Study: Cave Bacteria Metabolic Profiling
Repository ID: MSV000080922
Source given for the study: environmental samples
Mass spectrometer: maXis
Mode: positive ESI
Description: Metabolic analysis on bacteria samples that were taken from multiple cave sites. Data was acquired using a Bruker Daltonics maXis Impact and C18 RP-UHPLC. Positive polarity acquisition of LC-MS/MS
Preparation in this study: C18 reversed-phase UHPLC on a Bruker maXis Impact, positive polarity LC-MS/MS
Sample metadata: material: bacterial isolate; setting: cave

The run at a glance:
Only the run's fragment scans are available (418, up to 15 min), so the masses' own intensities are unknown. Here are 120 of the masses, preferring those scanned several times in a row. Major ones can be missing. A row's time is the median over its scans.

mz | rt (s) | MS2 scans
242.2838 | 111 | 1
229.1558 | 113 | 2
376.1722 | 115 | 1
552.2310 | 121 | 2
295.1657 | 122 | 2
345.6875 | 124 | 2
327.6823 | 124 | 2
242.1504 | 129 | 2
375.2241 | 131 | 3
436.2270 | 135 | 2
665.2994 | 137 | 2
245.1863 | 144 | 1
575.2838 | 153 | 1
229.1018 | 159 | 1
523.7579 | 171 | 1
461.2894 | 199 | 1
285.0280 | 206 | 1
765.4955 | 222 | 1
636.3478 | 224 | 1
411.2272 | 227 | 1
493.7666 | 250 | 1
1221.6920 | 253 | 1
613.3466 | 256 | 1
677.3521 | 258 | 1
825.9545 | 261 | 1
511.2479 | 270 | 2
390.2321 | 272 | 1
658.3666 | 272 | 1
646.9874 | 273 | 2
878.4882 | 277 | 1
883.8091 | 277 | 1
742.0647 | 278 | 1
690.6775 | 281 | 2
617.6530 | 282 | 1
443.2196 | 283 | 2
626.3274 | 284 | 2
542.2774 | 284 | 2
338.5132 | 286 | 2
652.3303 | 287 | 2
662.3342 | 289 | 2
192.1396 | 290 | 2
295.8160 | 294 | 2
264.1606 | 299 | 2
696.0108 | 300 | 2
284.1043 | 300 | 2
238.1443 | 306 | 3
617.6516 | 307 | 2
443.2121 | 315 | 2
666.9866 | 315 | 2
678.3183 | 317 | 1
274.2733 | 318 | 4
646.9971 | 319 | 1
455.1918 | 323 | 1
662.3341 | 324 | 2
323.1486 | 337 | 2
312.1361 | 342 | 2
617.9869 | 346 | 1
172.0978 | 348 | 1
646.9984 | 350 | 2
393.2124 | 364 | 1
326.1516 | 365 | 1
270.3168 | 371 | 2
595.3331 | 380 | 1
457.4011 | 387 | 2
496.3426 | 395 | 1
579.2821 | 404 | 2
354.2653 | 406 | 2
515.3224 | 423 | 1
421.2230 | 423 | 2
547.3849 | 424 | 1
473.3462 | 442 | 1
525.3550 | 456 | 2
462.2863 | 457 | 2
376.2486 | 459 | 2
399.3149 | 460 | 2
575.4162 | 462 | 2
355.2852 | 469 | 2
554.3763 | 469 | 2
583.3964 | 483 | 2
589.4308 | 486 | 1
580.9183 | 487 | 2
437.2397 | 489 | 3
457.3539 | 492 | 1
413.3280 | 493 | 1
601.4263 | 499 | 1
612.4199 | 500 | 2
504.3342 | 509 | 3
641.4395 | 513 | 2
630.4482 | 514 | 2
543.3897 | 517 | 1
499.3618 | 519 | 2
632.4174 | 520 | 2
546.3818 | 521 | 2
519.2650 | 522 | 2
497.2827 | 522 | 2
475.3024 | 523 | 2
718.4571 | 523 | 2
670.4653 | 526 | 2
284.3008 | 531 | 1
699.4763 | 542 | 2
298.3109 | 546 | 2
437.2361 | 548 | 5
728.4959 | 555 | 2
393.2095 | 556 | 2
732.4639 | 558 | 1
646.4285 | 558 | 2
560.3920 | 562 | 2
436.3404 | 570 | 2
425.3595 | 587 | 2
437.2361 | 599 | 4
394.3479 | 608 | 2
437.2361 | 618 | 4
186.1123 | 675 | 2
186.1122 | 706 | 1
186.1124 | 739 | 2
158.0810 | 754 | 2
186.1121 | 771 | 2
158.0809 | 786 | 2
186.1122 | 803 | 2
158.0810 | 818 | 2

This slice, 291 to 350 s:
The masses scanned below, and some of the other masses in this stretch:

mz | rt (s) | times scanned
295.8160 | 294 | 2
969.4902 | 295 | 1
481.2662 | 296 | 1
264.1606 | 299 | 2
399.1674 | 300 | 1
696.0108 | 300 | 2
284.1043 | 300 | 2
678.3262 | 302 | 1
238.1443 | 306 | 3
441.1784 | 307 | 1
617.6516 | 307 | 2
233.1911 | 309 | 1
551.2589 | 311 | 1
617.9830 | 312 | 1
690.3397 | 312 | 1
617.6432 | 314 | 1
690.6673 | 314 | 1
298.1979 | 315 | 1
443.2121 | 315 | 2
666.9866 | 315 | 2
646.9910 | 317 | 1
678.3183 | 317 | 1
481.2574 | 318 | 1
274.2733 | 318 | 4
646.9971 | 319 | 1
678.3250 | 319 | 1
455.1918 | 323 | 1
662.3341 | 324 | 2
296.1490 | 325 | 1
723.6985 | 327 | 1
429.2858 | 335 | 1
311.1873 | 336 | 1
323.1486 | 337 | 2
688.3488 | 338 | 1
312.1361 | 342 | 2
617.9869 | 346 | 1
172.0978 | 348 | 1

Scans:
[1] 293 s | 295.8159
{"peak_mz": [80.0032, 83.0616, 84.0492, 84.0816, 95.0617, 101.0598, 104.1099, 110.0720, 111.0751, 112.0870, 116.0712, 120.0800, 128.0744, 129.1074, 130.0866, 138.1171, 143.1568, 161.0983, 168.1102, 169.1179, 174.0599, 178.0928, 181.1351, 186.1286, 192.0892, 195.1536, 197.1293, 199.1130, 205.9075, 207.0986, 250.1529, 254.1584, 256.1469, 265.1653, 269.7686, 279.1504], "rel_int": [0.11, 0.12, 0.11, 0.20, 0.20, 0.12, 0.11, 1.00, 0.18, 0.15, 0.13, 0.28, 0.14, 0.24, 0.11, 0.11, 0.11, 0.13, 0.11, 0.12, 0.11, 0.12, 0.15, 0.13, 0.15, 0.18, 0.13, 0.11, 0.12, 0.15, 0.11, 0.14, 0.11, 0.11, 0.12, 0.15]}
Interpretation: Fragments with one fitting formula: 95.0617 C5H7N2+, 84.0816 C5H10N+, 83.0616 C4H7N2+. Commonly read as 84.0816 (lysine or pipecolate immonium), though other structures fit.

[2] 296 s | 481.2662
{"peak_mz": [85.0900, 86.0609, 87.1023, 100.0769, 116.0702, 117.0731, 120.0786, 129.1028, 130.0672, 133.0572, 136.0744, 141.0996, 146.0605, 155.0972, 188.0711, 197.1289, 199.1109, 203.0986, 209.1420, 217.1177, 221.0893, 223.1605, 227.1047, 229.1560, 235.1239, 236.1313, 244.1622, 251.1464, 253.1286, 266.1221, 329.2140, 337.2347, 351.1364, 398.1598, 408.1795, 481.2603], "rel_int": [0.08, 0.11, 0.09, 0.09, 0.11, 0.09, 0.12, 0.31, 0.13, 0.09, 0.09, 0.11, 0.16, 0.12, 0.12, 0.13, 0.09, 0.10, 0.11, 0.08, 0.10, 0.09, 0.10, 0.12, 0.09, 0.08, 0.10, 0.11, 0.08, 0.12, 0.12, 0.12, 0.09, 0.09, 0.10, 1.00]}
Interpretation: Fragments with one fitting formula: 116.0702 C5H10NO2+, 86.0609 C4H8NO+.

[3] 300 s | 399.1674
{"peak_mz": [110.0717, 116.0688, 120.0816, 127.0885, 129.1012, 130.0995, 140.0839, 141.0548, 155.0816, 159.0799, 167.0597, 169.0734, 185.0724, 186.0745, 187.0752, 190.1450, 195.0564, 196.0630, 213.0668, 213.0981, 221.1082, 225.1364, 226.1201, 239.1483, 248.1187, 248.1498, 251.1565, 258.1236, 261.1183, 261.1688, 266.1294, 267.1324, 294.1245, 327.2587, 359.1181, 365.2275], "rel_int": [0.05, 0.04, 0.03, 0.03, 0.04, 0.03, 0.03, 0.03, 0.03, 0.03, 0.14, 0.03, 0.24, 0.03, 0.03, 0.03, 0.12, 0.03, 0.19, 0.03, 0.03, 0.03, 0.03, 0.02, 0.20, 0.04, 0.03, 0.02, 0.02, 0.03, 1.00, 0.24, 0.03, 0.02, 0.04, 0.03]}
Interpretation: Likely formula C20H22N4O5 ([M+H]+, ion C20H23N4O5+). A better scan would help confirm this.
Candidates for C20H22N4O5 [M+H]+, with the chance of each: CC(C)C(NC(=O)c1cc2c(cn1)[nH]c1ccccc12)C(=O)NC(CO)C(=O)O (in silico) (0.18) | something else (0.82)
Peak assignments: 266.1294 C16H16N3O+ | 248.1187 C16H14N3+ | 213.0668 C12H9N2O2+ | 195.0564 C12H7N2O+ | 185.0724 C11H9N2O+ | 167.0597 C11H7N2+ | 110.0717 C5H8N3+

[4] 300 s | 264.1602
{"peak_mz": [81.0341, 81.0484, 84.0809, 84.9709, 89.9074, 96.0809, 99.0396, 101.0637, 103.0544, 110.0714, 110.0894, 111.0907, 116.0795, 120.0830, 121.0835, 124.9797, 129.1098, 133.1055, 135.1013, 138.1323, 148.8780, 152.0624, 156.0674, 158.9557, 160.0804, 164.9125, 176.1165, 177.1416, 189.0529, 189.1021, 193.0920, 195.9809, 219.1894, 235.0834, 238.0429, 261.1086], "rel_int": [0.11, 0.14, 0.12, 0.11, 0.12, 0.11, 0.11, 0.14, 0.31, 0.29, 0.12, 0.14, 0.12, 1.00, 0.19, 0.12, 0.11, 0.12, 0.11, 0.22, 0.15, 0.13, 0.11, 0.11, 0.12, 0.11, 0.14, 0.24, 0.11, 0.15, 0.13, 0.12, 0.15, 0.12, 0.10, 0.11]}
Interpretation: The ion is C15H22NO3+. A better scan would help confirm this. Some main peaks are unassigned, so the spectrum may be mixed.

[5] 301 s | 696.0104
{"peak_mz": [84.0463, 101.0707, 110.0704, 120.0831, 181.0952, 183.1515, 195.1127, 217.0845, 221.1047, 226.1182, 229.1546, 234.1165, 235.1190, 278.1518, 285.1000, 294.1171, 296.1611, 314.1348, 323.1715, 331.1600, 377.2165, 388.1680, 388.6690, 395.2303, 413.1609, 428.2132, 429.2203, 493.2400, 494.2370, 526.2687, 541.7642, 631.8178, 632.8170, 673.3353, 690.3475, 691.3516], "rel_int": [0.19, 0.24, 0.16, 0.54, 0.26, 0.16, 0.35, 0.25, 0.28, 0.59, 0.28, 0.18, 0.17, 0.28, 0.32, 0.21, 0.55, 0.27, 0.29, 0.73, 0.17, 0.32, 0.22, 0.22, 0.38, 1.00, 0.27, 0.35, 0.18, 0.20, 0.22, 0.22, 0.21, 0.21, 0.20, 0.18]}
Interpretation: Fragments with one fitting formula: 101.0707 C4H9N2O+, 84.0463 C4H6NO+. Commonly read as 84.0463 (glutamate or glutamine fragment), though other structures fit.

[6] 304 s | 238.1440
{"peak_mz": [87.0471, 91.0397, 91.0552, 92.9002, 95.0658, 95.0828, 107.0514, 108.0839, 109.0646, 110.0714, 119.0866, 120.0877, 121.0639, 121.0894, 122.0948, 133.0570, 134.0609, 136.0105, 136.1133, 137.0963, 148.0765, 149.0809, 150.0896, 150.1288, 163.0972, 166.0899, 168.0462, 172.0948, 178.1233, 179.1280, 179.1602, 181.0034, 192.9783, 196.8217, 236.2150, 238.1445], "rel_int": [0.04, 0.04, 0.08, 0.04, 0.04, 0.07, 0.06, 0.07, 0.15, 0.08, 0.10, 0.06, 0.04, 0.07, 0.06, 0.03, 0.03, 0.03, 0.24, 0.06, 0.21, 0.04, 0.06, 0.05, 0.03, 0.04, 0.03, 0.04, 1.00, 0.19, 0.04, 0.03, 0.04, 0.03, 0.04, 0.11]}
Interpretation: Likely formula C13H19NO3 ([M+H]+, ion C13H20NO3+).
Peak assignments: 238.1445 precursor | 178.1233 C11H16NO+ (C2H4O2 lost) | 150.1288 C10H16N+ (C3H4O3 lost) | 150.0896 C9H12NO+ (C4H8O2 lost) | 148.0765 C9H10NO+ (C4H10O2 lost) | 137.0963 C9H13O+ | 136.1133 C9H14N+ | 122.0948 C8H12N+ | 119.0866 C9H11+ | 109.0646 C7H9O+ | 91.0552 C7H7+

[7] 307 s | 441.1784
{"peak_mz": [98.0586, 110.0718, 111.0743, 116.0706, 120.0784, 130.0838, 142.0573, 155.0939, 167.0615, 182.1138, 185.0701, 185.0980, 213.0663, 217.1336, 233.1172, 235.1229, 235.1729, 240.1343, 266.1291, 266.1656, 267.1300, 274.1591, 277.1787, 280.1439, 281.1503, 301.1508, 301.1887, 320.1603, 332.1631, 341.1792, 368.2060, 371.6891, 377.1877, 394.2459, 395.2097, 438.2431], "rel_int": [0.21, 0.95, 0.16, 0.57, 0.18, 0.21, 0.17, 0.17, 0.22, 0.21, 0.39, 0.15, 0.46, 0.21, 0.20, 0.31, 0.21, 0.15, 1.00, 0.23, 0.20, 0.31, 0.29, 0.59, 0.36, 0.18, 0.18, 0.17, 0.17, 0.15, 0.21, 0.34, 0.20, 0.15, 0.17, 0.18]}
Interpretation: Likely formula C22H24N4O6 ([M+H]+, ion C22H25N4O6+). Likely class: Carboxylic acids and derivatives. A better scan would help confirm this.
Peak assignments: 332.1631 C17H22N3O4+ | 320.1603 C16H22N3O4+ | 281.1503 C14H21N2O4+ | 280.1439 C17H18N3O+ | 274.1591 C20H20N+ | 266.1656 C17H20N3+ | 266.1291 C16H16N3O+ | 240.1343 C11H18N3O3+ | 235.1229 C16H15N2+ | 233.1172 C14H17O3+ | 217.1336 C13H17N2O+ | 213.0663 C12H9N2O2+ | 185.0980 C13H13O+ | 185.0701 C11H9N2O+ | 182.1138 C5H16N3O4+ | 167.0615 C11H7N2+ | 155.0939 C6H11N4O+ | 116.0706 C5H10NO2+ | 110.0718 C5H8N3+

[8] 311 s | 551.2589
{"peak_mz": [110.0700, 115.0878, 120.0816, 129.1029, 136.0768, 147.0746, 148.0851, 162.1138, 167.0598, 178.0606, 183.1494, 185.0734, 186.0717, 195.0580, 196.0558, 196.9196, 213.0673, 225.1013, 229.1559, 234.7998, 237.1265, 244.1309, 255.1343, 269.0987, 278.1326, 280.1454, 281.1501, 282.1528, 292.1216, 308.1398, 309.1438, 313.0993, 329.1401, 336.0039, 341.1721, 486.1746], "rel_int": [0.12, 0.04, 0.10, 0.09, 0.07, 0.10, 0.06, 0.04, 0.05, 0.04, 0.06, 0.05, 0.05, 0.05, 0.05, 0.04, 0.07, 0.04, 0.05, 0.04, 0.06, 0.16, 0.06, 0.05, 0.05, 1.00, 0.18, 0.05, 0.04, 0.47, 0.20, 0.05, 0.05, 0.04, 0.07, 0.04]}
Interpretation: Likely formula C28H34N6O6 ([M+H]+, ion C28H35N6O6+).
Peak assignments: 308.1398 C18H18N3O2+ | 280.1454 C17H18N3O+ | 278.1326 C10H20N3O6+ | 237.1265 C17H17O+ | 229.1559 C11H21N2O3+ | 225.1013 C14H13N2O+ | 213.0673 C12H9N2O2+ | 196.0558 C4H10N3O6+ | 186.0717 C3H12N3O6+ | 183.1494 C10H19N2O+ | 178.0606 C8H8N3O2+ | 167.0598 C11H7N2+ | 162.1138 C7H16NO3+ | 136.0768 C8H10NO+ | 129.1029 C6H13N2O+ | 120.0816 C8H10N+ | 115.0878 C5H11N2O+ | 110.0700 C5H8N3+

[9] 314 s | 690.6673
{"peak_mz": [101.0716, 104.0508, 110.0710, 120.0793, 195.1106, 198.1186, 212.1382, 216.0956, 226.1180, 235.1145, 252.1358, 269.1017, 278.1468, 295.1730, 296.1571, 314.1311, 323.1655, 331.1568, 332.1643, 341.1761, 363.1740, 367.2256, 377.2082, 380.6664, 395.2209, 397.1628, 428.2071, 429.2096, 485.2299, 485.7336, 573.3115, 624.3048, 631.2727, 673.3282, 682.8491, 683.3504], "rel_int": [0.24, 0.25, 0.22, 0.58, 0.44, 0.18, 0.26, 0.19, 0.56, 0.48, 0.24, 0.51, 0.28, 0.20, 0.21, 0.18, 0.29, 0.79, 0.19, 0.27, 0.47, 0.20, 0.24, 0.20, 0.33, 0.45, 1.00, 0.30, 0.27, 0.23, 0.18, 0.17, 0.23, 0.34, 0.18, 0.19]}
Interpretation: Fragments with one fitting formula: 101.0716 C4H9N2O+.

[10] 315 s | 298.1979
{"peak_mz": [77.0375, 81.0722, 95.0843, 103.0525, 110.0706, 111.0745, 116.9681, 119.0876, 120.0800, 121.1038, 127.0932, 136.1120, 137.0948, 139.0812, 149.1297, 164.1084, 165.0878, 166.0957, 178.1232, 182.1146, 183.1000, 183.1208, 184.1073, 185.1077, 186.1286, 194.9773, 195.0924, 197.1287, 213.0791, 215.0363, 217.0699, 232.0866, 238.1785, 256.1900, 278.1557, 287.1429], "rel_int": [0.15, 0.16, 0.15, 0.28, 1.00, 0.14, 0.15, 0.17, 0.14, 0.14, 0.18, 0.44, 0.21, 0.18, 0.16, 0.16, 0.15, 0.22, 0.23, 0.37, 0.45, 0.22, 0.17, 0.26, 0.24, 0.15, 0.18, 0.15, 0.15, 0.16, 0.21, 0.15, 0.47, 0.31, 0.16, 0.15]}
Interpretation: Tentative composition C16H28NO4+. A better scan would help confirm this. Some main peaks are unassigned, so the spectrum may be mixed.

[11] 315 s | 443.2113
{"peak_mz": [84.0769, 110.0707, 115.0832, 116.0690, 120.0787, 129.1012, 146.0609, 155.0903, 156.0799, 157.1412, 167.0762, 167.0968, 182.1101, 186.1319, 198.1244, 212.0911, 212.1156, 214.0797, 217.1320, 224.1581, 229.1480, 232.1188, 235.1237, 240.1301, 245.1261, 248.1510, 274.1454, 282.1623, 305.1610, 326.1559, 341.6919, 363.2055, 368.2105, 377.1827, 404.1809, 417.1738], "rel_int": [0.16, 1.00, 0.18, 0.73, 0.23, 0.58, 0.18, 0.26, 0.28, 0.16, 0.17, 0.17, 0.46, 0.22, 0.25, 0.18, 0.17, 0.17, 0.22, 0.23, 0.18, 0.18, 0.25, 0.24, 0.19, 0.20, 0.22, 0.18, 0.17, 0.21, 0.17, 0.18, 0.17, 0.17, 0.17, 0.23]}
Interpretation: Candidate ion formulas, none certain: C23H31N4O3S+, score 0.08. Mass differences fit C8H13NO5 to 240.1301. Fragments with one fitting formula: 116.0690 C5H10NO2+.

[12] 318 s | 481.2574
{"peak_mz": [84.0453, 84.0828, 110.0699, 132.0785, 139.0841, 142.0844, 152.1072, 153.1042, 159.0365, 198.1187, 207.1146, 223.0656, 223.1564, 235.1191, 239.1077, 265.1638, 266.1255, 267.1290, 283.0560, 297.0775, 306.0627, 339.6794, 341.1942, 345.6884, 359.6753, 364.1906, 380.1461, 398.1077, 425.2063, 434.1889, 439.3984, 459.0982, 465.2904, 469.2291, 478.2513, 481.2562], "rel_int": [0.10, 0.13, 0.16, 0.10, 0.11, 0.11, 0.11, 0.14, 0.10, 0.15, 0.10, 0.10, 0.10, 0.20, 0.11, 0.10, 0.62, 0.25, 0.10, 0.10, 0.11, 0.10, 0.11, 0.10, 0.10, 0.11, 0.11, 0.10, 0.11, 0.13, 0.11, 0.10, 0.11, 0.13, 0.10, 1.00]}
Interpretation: Fragments with one fitting formula: 153.1042 C8H13N2O+, 84.0453 C4H6NO+. Commonly read as 84.0453 (glutamate or glutamine fragment), though other structures fit.

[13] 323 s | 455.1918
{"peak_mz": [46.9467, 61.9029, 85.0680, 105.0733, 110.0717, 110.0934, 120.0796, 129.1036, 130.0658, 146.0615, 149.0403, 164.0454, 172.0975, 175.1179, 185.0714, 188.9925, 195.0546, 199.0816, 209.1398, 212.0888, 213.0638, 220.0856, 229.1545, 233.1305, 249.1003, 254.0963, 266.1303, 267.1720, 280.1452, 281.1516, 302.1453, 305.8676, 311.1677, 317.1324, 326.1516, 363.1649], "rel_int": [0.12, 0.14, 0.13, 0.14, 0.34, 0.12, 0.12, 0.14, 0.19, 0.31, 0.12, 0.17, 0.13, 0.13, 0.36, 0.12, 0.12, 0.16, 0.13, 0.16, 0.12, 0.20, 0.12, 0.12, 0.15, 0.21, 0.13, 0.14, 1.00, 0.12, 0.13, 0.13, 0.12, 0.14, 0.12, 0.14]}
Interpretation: Candidate ion formulas, none certain: C23H27N4O6+, score 0.16. Mass differences fit C5H7NO3 to 326.1516.

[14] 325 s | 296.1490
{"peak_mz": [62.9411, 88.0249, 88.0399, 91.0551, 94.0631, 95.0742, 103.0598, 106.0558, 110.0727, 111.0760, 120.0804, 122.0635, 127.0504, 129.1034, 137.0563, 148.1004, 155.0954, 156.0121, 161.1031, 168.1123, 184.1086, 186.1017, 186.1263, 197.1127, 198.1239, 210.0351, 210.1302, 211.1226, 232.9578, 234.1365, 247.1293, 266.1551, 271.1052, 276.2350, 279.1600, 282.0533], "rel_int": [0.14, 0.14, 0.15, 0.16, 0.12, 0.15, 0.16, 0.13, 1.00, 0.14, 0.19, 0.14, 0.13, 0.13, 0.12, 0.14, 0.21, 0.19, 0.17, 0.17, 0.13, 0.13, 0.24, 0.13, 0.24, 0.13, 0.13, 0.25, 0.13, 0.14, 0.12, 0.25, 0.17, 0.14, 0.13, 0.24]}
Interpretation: Fragments with one fitting formula: 88.0399 C3H6NO2+.

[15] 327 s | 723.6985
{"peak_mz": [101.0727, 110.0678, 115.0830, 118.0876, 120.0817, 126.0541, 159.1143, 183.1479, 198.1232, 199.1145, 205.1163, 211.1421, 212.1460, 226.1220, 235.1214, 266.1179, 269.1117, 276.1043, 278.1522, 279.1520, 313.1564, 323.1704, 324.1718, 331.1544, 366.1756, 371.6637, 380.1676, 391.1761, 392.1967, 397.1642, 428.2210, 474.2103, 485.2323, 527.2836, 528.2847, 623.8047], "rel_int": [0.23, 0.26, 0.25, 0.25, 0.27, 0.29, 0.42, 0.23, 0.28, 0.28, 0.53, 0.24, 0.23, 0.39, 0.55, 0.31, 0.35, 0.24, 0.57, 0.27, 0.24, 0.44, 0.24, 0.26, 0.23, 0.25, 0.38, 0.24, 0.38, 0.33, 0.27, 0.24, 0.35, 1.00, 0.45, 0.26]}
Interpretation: Fragments with one fitting formula: 118.0876 C5H12NO2+, 101.0727 C4H9N2O+.

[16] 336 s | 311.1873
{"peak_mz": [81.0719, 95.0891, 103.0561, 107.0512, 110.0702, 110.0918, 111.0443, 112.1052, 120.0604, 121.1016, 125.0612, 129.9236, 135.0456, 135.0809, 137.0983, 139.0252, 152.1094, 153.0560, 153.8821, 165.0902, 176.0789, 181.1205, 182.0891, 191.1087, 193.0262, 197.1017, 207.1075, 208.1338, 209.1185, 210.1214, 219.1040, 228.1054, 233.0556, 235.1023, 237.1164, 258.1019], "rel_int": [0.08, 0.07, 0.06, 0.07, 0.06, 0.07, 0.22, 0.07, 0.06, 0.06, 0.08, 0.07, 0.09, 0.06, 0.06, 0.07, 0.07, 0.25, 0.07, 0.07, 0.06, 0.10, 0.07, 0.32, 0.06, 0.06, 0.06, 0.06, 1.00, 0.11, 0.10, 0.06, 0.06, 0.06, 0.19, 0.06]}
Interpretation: Likely formula C17H26O5 ([M+H]+, ion C17H27O5+). A better scan would help confirm this.
Candidates for C17H26O5 [M+H]+, with the chance of each: COCCCOc1cc(CC(C(=O)O)C(C)C)ccc1OC (0.21) | COc1cc(OCCC(OC)OC)cc2c1CCC(C)(C)O2 (0.03) | something else (0.76)
Peak assignments: 209.1185 C12H17O3+ | 191.1087 C12H15O2+ | 181.1205 C11H17O2+ | 165.0902 C10H13O2+ | 153.0560 C8H9O3+ | 135.0809 C9H11O+ | 135.0456 C8H7O2+ | 125.0612 C7H9O2+ | 121.1016 C9H13+ | 111.0443 C6H7O2+ | 103.0561 C8H7+

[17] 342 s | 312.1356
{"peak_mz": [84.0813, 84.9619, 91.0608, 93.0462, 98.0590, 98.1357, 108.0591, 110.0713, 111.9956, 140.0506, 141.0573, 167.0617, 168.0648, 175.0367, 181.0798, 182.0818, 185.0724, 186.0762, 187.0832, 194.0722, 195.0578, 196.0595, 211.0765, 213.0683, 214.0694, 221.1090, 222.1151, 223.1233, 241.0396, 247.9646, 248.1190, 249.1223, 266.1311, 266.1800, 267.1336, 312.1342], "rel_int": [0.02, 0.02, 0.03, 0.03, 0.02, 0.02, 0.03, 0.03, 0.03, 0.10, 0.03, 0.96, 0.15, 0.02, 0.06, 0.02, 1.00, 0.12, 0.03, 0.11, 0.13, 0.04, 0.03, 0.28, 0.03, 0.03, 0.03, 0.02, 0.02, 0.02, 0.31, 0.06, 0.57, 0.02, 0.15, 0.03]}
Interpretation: Tentatively CC(C)C(NC(=O)c1cc2c(cn1)[nH]c1ccccc12)C(=O)O (C17H17N3O3, [M+H]+).
Candidates for C17H17N3O3 [M+H]+, with the chance of each: CC(C)C(NC(=O)c1cc2c(cn1)[nH]c1ccccc12)C(=O)O (0.57) | CC(C)C(NC(=O)c1nccc2c1[nH]c1ccccc12)C(=O)O (in silico) (0.05) | something else (0.38)
Peak assignments: 312.1342 precursor | 266.1311 C16H16N3O+ (CH2O2 lost) | 248.1190 C16H14N3+ (CH2O2 + H2O lost) | 213.0683 C12H9N2O2+ (C5H9NO lost) | 194.0722 C12H8N3+ | 185.0724 C11H9N2O+ | 167.0617 C11H7N2+ | 140.0506 C10H6N+

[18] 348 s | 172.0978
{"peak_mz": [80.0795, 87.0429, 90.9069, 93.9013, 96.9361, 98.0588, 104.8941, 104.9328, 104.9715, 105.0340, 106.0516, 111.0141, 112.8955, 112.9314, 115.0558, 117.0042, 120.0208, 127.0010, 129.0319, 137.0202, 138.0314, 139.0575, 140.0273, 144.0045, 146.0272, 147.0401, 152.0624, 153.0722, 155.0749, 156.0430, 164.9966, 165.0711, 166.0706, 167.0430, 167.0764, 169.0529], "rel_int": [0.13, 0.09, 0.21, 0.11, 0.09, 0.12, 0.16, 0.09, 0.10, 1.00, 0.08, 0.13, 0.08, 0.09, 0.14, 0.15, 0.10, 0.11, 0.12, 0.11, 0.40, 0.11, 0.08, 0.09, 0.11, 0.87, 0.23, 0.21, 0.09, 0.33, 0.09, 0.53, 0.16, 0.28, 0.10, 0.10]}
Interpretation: Tentative composition C8H14NO3+. A better scan would help confirm this. Some main peaks are unassigned, so the spectrum may be mixed.

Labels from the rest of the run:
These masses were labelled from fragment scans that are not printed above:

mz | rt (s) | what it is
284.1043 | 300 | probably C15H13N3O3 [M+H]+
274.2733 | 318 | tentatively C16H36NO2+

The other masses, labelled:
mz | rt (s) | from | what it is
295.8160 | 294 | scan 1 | unknown
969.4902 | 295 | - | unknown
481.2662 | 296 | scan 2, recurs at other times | unknown (perhaps background, or a peak's tail)
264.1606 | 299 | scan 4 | probably C15H22NO3+ (the spectrum may be mixed)
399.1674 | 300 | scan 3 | probably C20H22N4O5 [M+H]+
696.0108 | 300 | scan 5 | unknown
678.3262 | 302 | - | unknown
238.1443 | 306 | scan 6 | probably C13H19NO3 [M+H]+
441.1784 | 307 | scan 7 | probably C22H24N4O6 [M+H]+
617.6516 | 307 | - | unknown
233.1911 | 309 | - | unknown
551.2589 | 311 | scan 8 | probably C28H34N6O6 [M+H]+
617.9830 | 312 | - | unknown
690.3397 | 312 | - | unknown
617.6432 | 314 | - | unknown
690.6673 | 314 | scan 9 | unknown
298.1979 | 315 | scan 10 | tentatively C16H28NO4+ (the spectrum may be mixed)
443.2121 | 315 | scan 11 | unknown
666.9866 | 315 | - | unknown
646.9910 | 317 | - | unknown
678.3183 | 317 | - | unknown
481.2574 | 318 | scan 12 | unknown
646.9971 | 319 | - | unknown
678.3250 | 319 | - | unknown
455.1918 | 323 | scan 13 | unknown
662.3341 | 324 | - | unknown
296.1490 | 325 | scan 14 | unknown
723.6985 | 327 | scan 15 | unknown
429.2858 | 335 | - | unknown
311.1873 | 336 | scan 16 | probably C17H26O5 [M+H]+
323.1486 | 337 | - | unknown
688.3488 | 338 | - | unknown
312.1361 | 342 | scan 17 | tentatively CC(C)C(NC(=O)c1cc2c(cn1)[nH]c1ccccc12)C(=O)O, C17H17N3O3 [M+H]+
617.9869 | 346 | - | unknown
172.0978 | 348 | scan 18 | tentatively C8H14NO3+ (the spectrum may be mixed)